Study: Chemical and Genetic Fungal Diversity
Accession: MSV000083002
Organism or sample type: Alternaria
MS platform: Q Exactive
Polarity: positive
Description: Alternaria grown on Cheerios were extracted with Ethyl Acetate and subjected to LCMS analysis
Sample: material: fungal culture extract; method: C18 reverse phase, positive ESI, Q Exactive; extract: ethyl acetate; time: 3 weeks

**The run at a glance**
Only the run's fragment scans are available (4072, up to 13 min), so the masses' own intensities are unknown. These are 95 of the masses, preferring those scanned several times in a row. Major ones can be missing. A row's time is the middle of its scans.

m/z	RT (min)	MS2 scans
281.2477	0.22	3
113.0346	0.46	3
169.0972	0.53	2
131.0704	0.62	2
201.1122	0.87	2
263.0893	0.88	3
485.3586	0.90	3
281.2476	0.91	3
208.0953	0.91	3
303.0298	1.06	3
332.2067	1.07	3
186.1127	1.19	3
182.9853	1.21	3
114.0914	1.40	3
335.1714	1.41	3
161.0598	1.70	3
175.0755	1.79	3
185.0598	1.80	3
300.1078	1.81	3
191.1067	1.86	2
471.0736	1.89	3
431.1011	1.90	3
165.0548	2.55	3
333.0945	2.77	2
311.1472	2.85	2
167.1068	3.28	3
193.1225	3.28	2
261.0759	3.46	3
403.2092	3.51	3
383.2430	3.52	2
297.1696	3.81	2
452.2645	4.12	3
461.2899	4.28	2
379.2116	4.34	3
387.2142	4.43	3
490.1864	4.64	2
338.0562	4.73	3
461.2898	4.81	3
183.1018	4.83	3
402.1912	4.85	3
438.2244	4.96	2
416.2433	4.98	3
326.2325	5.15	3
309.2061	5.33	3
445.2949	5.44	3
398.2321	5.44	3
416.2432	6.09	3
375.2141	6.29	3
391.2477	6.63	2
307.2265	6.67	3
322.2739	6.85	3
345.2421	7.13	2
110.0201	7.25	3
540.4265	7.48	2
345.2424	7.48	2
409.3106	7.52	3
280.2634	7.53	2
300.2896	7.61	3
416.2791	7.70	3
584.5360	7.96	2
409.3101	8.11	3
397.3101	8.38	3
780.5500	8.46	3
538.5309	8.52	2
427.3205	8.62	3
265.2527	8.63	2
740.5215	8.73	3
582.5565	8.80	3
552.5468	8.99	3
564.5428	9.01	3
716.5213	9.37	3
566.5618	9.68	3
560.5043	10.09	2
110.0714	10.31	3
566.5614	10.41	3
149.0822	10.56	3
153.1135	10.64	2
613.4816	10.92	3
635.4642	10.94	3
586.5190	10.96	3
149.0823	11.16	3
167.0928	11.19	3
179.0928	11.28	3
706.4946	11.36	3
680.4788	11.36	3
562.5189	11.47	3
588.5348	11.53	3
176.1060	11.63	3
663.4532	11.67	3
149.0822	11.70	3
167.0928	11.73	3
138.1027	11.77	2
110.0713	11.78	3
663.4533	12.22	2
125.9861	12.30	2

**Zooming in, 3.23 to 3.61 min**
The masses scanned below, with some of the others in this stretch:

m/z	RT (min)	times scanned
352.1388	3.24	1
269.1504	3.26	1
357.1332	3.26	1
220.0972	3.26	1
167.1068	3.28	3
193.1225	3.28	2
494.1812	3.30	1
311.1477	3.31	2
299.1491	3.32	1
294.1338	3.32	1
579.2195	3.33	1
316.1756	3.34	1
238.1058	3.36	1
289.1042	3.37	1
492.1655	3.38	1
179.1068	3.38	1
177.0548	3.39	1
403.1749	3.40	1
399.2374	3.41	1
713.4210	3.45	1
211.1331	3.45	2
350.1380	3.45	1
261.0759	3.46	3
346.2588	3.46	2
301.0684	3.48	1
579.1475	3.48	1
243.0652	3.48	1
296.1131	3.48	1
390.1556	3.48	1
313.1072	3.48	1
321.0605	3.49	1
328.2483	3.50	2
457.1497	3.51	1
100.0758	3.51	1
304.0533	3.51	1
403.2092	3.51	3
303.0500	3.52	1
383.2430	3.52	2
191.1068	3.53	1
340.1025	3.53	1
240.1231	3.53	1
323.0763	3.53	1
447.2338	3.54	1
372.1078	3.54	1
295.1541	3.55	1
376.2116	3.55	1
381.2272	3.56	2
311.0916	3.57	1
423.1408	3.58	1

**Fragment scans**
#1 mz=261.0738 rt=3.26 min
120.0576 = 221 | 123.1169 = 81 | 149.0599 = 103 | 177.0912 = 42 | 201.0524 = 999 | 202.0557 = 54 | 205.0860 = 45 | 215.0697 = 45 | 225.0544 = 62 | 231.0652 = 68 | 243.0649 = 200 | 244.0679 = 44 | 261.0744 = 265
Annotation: Best ion formula, uncertain: C12H14NaO5+. This ion alone may not settle the call.
Assigned peaks:
m/z 120.0576 C8H8O+•
m/z 149.0599 C9H9O2+
m/z 177.0912 C11H13O2+ (CHNaO3 lost)
m/z 201.0524 C10H10NaO3+ (C2H4O2 lost)
m/z 261.0744 C12H14NaO5+ precursor

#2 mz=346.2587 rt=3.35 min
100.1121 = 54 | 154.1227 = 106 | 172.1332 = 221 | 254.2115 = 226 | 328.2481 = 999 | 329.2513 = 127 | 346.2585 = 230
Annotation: Likely formula C18H35NO5 ([M+H]+, ion C18H36NO5+).
Assigned peaks:
m/z 100.1121 C6H14N+
m/z 154.1227 C9H16NO+
m/z 172.1332 C9H18NO2+
m/z 254.2115 C15H28NO2+ (C3H8O3 lost)
m/z 328.2481 C18H34NO4+ (H2O lost)
m/z 346.2585 C18H36NO5+ precursor

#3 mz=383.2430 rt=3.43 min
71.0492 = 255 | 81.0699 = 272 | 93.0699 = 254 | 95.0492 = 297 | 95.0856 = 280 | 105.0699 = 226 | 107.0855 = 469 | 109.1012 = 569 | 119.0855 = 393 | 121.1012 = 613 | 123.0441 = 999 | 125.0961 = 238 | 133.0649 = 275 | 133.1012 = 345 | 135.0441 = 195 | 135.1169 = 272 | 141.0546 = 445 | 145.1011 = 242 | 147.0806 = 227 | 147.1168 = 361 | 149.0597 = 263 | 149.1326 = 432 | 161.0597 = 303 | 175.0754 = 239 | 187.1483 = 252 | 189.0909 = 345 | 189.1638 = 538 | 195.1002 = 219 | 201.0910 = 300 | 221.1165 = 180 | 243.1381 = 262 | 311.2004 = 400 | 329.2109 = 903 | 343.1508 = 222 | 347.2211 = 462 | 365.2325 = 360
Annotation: The ion is C21H35O6+. Likely class: Prenol lipids.
Assigned peaks:
m/z 71.0492 C4H7O+
m/z 81.0699 C6H9+
m/z 93.0699 C7H9+
m/z 95.0492 C6H7O+
m/z 95.0856 C7H11+
m/z 105.0699 C8H9+
m/z 107.0855 C8H11+
m/z 109.1012 C8H13+
m/z 119.0855 C9H11+
m/z 123.0441 C7H7O2+
m/z 125.0961 C8H13O+
m/z 133.0649 C9H9O+
m/z 133.1012 C10H13+
m/z 135.0441 C8H7O2+
m/z 135.1169 C10H15+
m/z 141.0546 C7H9O3+
m/z 145.1011 C11H13+
m/z 147.0806 C10H11O+
m/z 147.1168 C11H15+
m/z 149.0597 C9H9O2+
m/z 149.1326 C11H17+
m/z 161.0597 C10H9O2+
m/z 175.0754 C11H11O2+
m/z 187.1483 C14H19+
m/z 189.0909 C12H13O2+
m/z 189.1638 C14H21+
m/z 201.0910 C13H13O2+
m/z 221.1165 C13H17O3+
m/z 311.2004 C21H27O2+
m/z 329.2109 C21H29O3+ (3 H2O lost)
m/z 347.2211 C21H31O4+ (2 H2O lost)
m/z 365.2325 C21H33O5+ (H2O lost)

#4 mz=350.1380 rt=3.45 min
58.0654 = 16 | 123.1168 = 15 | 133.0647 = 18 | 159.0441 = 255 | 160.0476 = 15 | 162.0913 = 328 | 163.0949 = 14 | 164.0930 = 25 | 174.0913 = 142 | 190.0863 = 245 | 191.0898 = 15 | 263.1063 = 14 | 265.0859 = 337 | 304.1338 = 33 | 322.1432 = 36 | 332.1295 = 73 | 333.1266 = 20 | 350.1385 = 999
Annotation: Best ion formula, uncertain: C21H20NO4+.
Assigned peaks:
m/z 58.0654 C3H8N+
m/z 133.0647 C9H9O+
m/z 159.0441 C10H7O2+
m/z 162.0913 C10H12NO+
m/z 174.0913 C11H12NO+
m/z 190.0863 C11H12NO2+
m/z 263.1063 C18H15O2+ (C3H5NO2 lost)
m/z 265.0859 C17H13O3+ (C4H7NO lost)
m/z 304.1338 C20H18NO2+ (CH2O2 lost)
m/z 322.1432 C20H20NO3+ (CO lost)
m/z 350.1385 C21H20NO4+ precursor

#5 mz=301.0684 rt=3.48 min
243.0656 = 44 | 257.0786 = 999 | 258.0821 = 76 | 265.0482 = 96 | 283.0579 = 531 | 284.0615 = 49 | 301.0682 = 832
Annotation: Likely formula C14H14O6 ([M+Na]+, ion C14H14NaO6+).
Possible structures for C14H14O6 [M+Na]+ (probability):
12% Alternarienonic acid, COc1cc(O)c(C(=O)O)c(C2=C(C)CC(O)C2=O)c1
3% COc1cc(O)c2c(c1)C(C(=O)O)=C(C)CC(O)C2=O
85% not listed
Assigned peaks:
m/z 243.0656 C14H11O4+
m/z 257.0786 C13H14NaO4+ (CO2 lost)
m/z 283.0579 C14H12NaO5+ (H2O lost)
m/z 301.0682 C14H14NaO6+ precursor

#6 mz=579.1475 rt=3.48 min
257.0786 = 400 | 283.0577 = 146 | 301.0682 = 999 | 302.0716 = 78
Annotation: Comes out with scan 5, and the two masses fit one molecule, C14H14O6, as [M+Na]+ there and [2M+Na]+ here. That would make the ion C28H28NaO12+.
Assigned peaks:
m/z 257.0786 C13H14NaO4+
m/z 283.0577 C14H12NaO5+
m/z 301.0682 C14H14NaO6+

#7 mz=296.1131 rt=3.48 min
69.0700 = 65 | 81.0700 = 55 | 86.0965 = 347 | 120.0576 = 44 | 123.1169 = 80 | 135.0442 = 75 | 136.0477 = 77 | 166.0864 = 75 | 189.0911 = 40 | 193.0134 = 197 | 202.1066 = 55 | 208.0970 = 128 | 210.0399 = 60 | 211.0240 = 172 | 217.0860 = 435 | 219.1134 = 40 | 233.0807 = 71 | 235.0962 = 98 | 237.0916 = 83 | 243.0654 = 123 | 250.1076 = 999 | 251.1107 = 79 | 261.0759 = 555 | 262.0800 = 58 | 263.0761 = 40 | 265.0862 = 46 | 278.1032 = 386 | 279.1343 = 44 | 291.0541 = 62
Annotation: Elutes with scan 5, and together they fit one molecule, C14H14O6, as [M+Na]+ there and [M+NH4]+ here. That would make the ion C14H18NO6+.
Assigned peaks:
m/z 69.0700 C5H9+
m/z 81.0700 C6H9+
m/z 86.0965 C5H12N+
m/z 123.1169 C9H15+
m/z 135.0442 C8H7O2+
m/z 166.0864 C9H12NO2+
m/z 189.0911 C12H13O2+
m/z 193.0134 C9H5O5+
m/z 208.0970 C11H14NO3+ (C3H4O3 lost)
m/z 210.0399 C9H8NO5+ (C5H10O lost)
m/z 211.0240 C9H7O6+ (C5H11N lost)
m/z 217.0860 C13H13O3+ (CH5NO3 lost)
m/z 233.0807 C13H13O4+ (CH5NO2 lost)
m/z 235.0962 C13H15O4+ (CH3NO2 lost)
m/z 243.0654 C14H11O4+ (2 H2O + NH3 lost)
m/z 250.1076 C13H16NO4+ (CH2O2 lost)
m/z 261.0759 C14H13O5+ (H2O + NH3 lost)
m/z 278.1032 C14H16NO5+ (H2O lost)

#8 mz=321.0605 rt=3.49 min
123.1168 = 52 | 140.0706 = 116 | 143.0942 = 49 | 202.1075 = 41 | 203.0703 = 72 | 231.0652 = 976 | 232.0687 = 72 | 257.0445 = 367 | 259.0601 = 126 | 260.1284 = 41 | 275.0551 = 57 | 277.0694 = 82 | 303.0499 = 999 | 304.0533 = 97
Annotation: Likely formula C15H12O8 ([M+H]+, ion C15H13O8+).
Assigned peaks:
m/z 203.0703 C12H11O3+
m/z 231.0652 C13H11O4+ (C2H2O4 lost)
m/z 257.0445 C14H9O5+ (CH2O2 + H2O lost)
m/z 259.0601 C14H11O5+ (CH2O3 lost)
m/z 275.0551 C14H11O6+ (CH2O2 lost)
m/z 303.0499 C15H11O7+ (H2O lost)

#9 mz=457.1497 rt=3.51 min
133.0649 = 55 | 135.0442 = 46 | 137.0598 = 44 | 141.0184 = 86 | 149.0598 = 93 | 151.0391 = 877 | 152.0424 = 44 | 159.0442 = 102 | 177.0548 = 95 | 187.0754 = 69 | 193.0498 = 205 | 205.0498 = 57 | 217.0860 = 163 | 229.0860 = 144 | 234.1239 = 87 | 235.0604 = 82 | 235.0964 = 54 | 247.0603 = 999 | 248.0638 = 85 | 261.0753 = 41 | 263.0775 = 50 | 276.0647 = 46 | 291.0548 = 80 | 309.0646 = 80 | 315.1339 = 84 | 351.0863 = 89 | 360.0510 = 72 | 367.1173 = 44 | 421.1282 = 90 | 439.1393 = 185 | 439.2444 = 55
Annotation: Best ion formula, uncertain: C24H25O9+.
Assigned peaks:
m/z 133.0649 C9H9O+
m/z 135.0442 C8H7O2+
m/z 137.0598 C8H9O2+
m/z 141.0184 C6H5O4+
m/z 149.0598 C9H9O2+
m/z 151.0391 C8H7O3+
m/z 159.0442 C10H7O2+
m/z 177.0548 C10H9O3+
m/z 187.0754 C12H11O2+
m/z 193.0498 C10H9O4+
m/z 205.0498 C11H9O4+
m/z 217.0860 C13H13O3+
m/z 229.0860 C14H13O3+
m/z 235.0604 C12H11O5+
m/z 235.0964 C13H15O4+
m/z 247.0603 C13H11O5+
m/z 261.0753 C14H13O5+
m/z 351.0863 C20H15O6+
m/z 367.1173 C21H19O6+ (C3H6O3 lost)
m/z 421.1282 C24H21O7+ (2 H2O lost)
m/z 439.1393 C24H23O8+ (H2O lost)

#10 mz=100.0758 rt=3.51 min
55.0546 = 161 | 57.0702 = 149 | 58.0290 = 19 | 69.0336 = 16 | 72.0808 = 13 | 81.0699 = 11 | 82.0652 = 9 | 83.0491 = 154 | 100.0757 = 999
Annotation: The ion is C5H10NO+.
Assigned peaks:
m/z 55.0546 C4H7+ (CH3NO lost)
m/z 57.0702 C4H9+ (HNCO lost)
m/z 58.0290 C2H4NO+ (C3H6 lost)
m/z 69.0336 C4H5O+ (CH5N lost)
m/z 72.0808 C4H10N+ (CO lost)
m/z 82.0652 C5H8N+ (H2O lost)
m/z 83.0491 C5H7O+ (NH3 lost)
m/z 100.0757 C5H10NO+ precursor

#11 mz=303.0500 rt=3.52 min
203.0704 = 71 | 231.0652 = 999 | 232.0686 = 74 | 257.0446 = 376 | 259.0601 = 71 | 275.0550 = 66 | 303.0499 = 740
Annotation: Elutes with scan 8, and together they fit one molecule, C15H12O8, as [M+H]+ there and [M+H-H2O]+ here. The ion is then C15H11O7+.
Assigned peaks:
m/z 203.0704 C12H11O3+ (C3O4 lost)
m/z 231.0652 C13H11O4+ (C2O3 lost)
m/z 257.0446 C14H9O5+ (CH2O2 lost)
m/z 259.0601 C14H11O5+ (CO2 lost)
m/z 275.0550 C14H11O6+ (CO lost)
m/z 303.0499 C15H11O7+ precursor

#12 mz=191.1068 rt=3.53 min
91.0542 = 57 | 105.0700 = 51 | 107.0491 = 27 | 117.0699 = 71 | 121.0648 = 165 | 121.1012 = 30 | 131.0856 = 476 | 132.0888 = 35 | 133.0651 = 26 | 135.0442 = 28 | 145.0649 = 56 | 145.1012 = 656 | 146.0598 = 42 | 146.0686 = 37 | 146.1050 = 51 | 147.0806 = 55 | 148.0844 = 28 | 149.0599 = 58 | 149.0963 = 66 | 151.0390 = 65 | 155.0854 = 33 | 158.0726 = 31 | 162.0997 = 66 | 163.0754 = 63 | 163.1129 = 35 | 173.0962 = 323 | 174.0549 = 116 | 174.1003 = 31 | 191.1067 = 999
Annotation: The ion is C12H15O2+.
Assigned peaks:
m/z 91.0542 C7H7+
m/z 105.0700 C8H9+ (C4H6O2 lost)
m/z 107.0491 C7H7O+ (C5H8O lost)
m/z 117.0699 C9H9+ (C3H6O2 lost)
m/z 121.0648 C8H9O+ (C4H6O lost)
m/z 131.0856 C10H11+ (C2H4O2 lost)
m/z 133.0651 C9H9O+ (C3H6O lost)
m/z 135.0442 C8H7O2+ (C4H8 lost)
m/z 145.0649 C10H9O+ (C2H6O lost)
m/z 145.1012 C11H13+ (CH2O2 lost)
m/z 147.0806 C10H11O+ (C2H4O lost)
m/z 149.0599 C9H9O2+ (C3H6 lost)
m/z 149.0963 C10H13O+ (C2H2O lost)
m/z 155.0854 C12H11+ (2 H2O lost)
m/z 163.0754 C10H11O2+ (C2H4 lost)
m/z 173.0962 C12H13O+ (H2O lost)
m/z 191.1067 C12H15O2+ precursor

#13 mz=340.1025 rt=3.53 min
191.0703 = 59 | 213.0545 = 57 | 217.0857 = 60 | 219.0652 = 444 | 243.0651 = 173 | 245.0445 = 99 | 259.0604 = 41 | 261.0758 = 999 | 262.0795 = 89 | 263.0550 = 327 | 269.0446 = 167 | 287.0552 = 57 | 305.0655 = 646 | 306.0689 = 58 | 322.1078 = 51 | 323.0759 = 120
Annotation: Likely formula C15H14O8 ([M+NH4]+, ion C15H18NO8+).
Possible structures for C15H14O8 [M+NH4]+ (probability):
30% COc1cc(O)c(C(=O)O)c(C2=CC(=O)OC2(C)CC(=O)O)c1
16% COc1cc(O)c2c(c1)C1(CC(=O)O)OC(=O)CC1(C)OC2=O
14% COc1cc(O)c2c(c1)C(=CC(=O)O)C(C)(CC(=O)O)OC2=O
6% COc1cc(O)c2c(c1)C1(CC(=O)OC1(C)CC(=O)O)OC2=O
34% not listed
Assigned peaks:
m/z 191.0703 C11H11O3+
m/z 213.0545 C13H9O3+
m/z 217.0857 C13H13O3+
m/z 219.0652 C12H11O4+
m/z 243.0651 C14H11O4+
m/z 245.0445 C13H9O5+
m/z 259.0604 C14H11O5+
m/z 261.0758 C14H13O5+ (CH5NO3 lost)
m/z 263.0550 C13H11O6+ (C2H7NO2 lost)
m/z 269.0446 C15H9O5+
m/z 287.0552 C15H11O6+ (2 H2O + NH3 lost)
m/z 305.0655 C15H13O7+ (H2O + NH3 lost)
m/z 323.0759 C15H15O8+ (NH3 lost)

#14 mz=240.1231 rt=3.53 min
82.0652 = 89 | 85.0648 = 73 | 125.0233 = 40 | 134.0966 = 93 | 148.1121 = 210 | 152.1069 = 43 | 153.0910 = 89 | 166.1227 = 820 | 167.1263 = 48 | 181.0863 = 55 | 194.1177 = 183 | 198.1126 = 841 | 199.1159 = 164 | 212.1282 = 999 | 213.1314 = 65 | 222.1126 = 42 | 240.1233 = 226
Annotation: The ion is C12H18NO4+.
Assigned peaks:
m/z 82.0652 C5H8N+
m/z 85.0648 C5H9O+
m/z 125.0233 C6H5O3+
m/z 134.0966 C9H12N+
m/z 148.1121 C10H14N+ (C2H4O4 lost)
m/z 152.1069 C9H14NO+ (C3H4O3 lost)
m/z 153.0910 C9H13O2+ (C3H5NO2 lost)
m/z 166.1227 C10H16NO+ (C2H2O3 lost)
m/z 181.0863 C10H13O3+ (C2H5NO lost)
m/z 194.1177 C11H16NO2+ (CH2O2 lost)
m/z 198.1126 C10H16NO3+ (C2H2O lost)
m/z 212.1282 C11H18NO3+ (CO lost)
m/z 222.1126 C12H16NO3+ (H2O lost)
m/z 240.1233 C12H18NO4+ precursor

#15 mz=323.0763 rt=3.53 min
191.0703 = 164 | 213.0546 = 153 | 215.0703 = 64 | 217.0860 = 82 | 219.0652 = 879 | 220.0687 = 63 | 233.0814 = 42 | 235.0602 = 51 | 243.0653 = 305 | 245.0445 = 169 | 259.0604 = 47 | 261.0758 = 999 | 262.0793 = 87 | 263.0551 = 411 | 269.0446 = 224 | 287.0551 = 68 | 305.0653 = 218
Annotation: Comes out with scan 13, and the two masses fit one molecule, C15H14O8, as [M+NH4]+ there and [M+H]+ here. That would make the ion C15H15O8+.
Possible structures for C15H14O8 [M+H]+ (probability):
32% COc1cc(O)c(C(=O)O)c(C2=CC(=O)OC2(C)CC(=O)O)c1
8% COc1cc(O)c2c(c1)C1(CC(=O)O)OC(=O)CC1(C)OC2=O
6% COc1cc(O)c2c(c1)C(=CC(=O)O)C(C)(CC(=O)O)OC2=O
54% not listed
Assigned peaks:
m/z 191.0703 C11H11O3+
m/z 213.0546 C13H9O3+
m/z 215.0703 C13H11O3+
m/z 217.0860 C13H13O3+
m/z 219.0652 C12H11O4+
m/z 233.0814 C13H13O4+ (C2H2O4 lost)
m/z 235.0602 C12H11O5+ (C3H4O3 lost)
m/z 243.0653 C14H11O4+ (CH4O4 lost)
m/z 245.0445 C13H9O5+ (C2H6O3 lost)
m/z 259.0604 C14H11O5+ (CH2O2 + H2O lost)
m/z 261.0758 C14H13O5+ (CH2O3 lost)
m/z 263.0551 C13H11O6+ (C2H4O2 lost)
m/z 269.0446 C15H9O5+ (3 H2O lost)
m/z 287.0551 C15H11O6+ (2 H2O lost)
m/z 305.0653 C15H13O7+ (H2O lost)

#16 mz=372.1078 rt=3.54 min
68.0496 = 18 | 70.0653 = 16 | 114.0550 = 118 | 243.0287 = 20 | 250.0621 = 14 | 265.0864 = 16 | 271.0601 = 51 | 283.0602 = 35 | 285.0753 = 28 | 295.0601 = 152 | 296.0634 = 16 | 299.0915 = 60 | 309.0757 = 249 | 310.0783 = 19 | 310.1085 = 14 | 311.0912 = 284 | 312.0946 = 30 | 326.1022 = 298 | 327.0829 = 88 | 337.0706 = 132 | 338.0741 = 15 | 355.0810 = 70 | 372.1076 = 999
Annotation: Likely formula C19H17NO7 ([M+H]+, ion C19H18NO7+).
Assigned peaks:
m/z 68.0496 C4H6N+
m/z 70.0653 C4H8N+
m/z 114.0550 C5H8NO2+
m/z 243.0287 C13H7O5+
m/z 265.0864 C17H13O3+
m/z 271.0601 C15H11O5+
m/z 283.0602 C16H11O5+ (C3H7NO2 lost)
m/z 285.0753 C16H13O5+ (C3H5NO2 lost)
m/z 295.0601 C17H11O5+ (C2H7NO2 lost)
m/z 299.0915 C17H15O5+ (C2H3NO2 lost)
m/z 309.0757 C18H13O5+ (CH5NO2 lost)
m/z 310.1085 C18H16NO4+ (CH2O3 lost)
m/z 311.0912 C18H15O5+ (CH3NO2 lost)
m/z 326.1022 C18H16NO5+ (CH2O2 lost)
m/z 337.0706 C19H13O6+ (H2O + NH3 lost)
m/z 355.0810 C19H15O7+ (NH3 lost)
m/z 372.1076 C19H18NO7+ precursor

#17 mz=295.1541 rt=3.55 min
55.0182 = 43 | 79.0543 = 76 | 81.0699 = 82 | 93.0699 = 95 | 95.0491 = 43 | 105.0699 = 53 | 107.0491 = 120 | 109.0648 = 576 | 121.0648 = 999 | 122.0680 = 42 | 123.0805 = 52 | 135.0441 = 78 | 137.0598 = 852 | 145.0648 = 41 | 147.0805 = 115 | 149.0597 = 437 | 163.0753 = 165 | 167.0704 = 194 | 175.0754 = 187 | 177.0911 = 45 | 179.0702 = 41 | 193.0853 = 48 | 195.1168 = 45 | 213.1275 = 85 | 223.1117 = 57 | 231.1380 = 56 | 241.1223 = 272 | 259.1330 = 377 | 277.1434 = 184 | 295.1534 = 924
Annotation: Likely formula C16H22O5 ([M+H]+, ion C16H23O5+).
Assigned peaks:
m/z 55.0182 C3H3O+
m/z 79.0543 C6H7+
m/z 81.0699 C6H9+
m/z 93.0699 C7H9+
m/z 95.0491 C6H7O+
m/z 105.0699 C8H9+
m/z 107.0491 C7H7O+
m/z 109.0648 C7H9O+
m/z 121.0648 C8H9O+
m/z 123.0805 C8H11O+
m/z 135.0441 C8H7O2+
m/z 137.0598 C8H9O2+
m/z 145.0648 C10H9O+
m/z 147.0805 C10H11O+
m/z 149.0597 C9H9O2+
m/z 163.0753 C10H11O2+
m/z 167.0704 C9H11O3+
m/z 175.0754 C11H11O2+
m/z 177.0911 C11H13O2+
m/z 179.0702 C10H11O3+
m/z 193.0853 C11H13O3+
m/z 195.1168 C15H15+
m/z 213.1275 C15H17O+
m/z 223.1117 C16H15O+
m/z 231.1380 C15H19O2+ (CH2O2 + H2O lost)
m/z 241.1223 C16H17O2+ (3 H2O lost)
m/z 259.1330 C16H19O3+ (2 H2O lost)
m/z 277.1434 C16H21O4+ (H2O lost)
m/z 295.1534 C16H23O5+ precursor

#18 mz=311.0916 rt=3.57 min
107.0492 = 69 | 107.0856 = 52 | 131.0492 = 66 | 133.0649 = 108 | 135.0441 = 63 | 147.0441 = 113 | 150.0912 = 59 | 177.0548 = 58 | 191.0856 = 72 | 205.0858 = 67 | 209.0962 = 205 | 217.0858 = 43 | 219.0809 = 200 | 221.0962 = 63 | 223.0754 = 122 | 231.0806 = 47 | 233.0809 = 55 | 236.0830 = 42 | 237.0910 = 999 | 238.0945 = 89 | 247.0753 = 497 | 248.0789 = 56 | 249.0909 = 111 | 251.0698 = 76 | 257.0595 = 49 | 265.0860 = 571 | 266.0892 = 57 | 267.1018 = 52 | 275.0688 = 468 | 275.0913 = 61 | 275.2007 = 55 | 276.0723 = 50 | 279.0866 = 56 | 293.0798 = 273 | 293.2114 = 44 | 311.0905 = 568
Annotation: The ion is C18H15O5+.
Assigned peaks:
m/z 107.0492 C7H7O+
m/z 131.0492 C9H7O+
m/z 133.0649 C9H9O+
m/z 135.0441 C8H7O2+
m/z 147.0441 C9H7O2+
m/z 177.0548 C10H9O3+
m/z 191.0856 C15H11+
m/z 209.0962 C15H13O+
m/z 219.0809 C16H11O+ (C2H4O4 lost)
m/z 221.0962 C16H13O+ (C2H2O4 lost)
m/z 223.0754 C15H11O2+ (C3H4O3 lost)
m/z 231.0806 C17H11O+ (CH4O4 lost)
m/z 237.0910 C16H13O2+ (C2H2O3 lost)
m/z 247.0753 C17H11O2+ (CH2O2 + H2O lost)
m/z 249.0909 C17H13O2+ (CH2O3 lost)
m/z 251.0698 C16H11O3+ (C2H4O2 lost)
m/z 265.0860 C17H13O3+ (CH2O2 lost)
m/z 267.1018 C17H15O3+ (CO2 lost)
m/z 311.0905 C18H15O5+ precursor

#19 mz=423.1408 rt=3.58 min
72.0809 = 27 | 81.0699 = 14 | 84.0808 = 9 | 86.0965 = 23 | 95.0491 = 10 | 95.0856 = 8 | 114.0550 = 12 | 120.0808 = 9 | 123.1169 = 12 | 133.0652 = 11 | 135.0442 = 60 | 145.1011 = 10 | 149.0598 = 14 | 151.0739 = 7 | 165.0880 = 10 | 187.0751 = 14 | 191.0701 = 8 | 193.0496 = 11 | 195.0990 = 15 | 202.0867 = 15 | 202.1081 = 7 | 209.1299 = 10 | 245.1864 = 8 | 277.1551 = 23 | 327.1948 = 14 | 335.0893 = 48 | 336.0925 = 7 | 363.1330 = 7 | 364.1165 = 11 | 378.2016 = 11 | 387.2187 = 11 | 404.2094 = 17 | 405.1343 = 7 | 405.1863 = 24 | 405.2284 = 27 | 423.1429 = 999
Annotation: Low-mass fragments fit 145.1011 C11H13+, 123.1169 C9H15+, 120.0808 C8H10N+, 114.0550 C5H8NO2+, 95.0856 C7H11+, 95.0491 C6H7O+, 86.0965 C5H12N+, 84.0808 C5H10N+, 81.0699 C6H9+, 72.0809 C4H10N+. Commonly read as 120.0808 (phenylalanine immonium), 86.0965 (leucine or isoleucine immonium), though other structures fit.

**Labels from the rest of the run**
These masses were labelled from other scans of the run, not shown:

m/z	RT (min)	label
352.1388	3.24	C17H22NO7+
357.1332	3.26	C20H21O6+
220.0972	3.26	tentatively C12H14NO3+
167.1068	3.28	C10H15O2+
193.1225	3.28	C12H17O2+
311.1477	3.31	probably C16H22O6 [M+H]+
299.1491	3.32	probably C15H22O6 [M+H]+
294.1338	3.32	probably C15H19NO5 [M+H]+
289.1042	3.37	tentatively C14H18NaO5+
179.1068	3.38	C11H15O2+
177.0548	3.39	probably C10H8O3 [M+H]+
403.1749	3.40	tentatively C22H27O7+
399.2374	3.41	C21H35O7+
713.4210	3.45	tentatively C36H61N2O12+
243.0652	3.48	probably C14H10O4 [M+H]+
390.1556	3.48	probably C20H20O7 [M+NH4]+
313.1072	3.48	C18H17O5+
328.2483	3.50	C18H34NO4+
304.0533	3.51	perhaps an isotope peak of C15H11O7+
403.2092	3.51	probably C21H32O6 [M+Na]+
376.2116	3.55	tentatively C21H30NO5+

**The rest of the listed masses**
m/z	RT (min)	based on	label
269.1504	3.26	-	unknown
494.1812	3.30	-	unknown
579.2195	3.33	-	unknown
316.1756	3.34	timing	probably [M+NH4]+ of the molecule that gives 299.1491 (C15H22O6)
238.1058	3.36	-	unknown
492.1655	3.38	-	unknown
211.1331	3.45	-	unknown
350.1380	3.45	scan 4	tentatively C21H20NO4+
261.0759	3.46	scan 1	tentatively C12H14NaO5+
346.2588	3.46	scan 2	probably C18H35NO5 [M+H]+
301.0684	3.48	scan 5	probably C14H14O6 [M+Na]+
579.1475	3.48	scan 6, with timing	probably [2M+Na]+ of the molecule that gives 301.0684 (C14H14O6)
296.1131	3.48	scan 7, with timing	probably [M+NH4]+ of the molecule that gives 301.0684 (C14H14O6)
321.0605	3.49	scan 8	probably C15H12O8 [M+H]+
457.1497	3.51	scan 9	tentatively C24H25O9+
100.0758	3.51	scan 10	C5H10NO+
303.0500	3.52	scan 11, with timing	probably [M+H-H2O]+ of the molecule that gives 321.0605 (C15H12O8)
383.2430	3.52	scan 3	C21H35O6+
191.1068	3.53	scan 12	C12H15O2+
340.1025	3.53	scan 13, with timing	probably [M+NH4]+ of the molecule that gives 323.0763 (C15H14O8)
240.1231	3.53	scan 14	C12H18NO4+
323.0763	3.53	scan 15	probably C15H14O8 [M+H]+
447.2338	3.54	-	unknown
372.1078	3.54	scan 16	probably C19H17NO7 [M+H]+
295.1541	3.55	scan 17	probably C16H22O5 [M+H]+
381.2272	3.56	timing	probably [M+H]+ of the molecule that gives 403.2092 (C21H32O6)
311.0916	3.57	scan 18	C18H15O5+
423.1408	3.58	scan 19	unknown

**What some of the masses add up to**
- At 3.32 min, 2 masses probably come from one molecule, C15H22O6: 299.1491 [M+H]+ and 316.1756 [M+NH4]+.
- At 3.48 min, 3 masses probably come from one molecule, C14H14O6: 301.0684 [M+Na]+, 296.1131 [M+NH4]+ and 579.1475 [2M+Na]+.
- At 3.49 min, 2 masses probably come from one molecule, C15H12O8: 321.0605 [M+H]+ and 303.0500 [M+H-H2O]+.
- At 3.51 min, 2 masses probably come from one molecule, C21H32O6: 403.2092 [M+Na]+ and 381.2272 [M+H]+.
- At 3.53 min, 2 masses probably come from one molecule, C15H14O8: 323.0763 [M+H]+ and 340.1025 [M+NH4]+.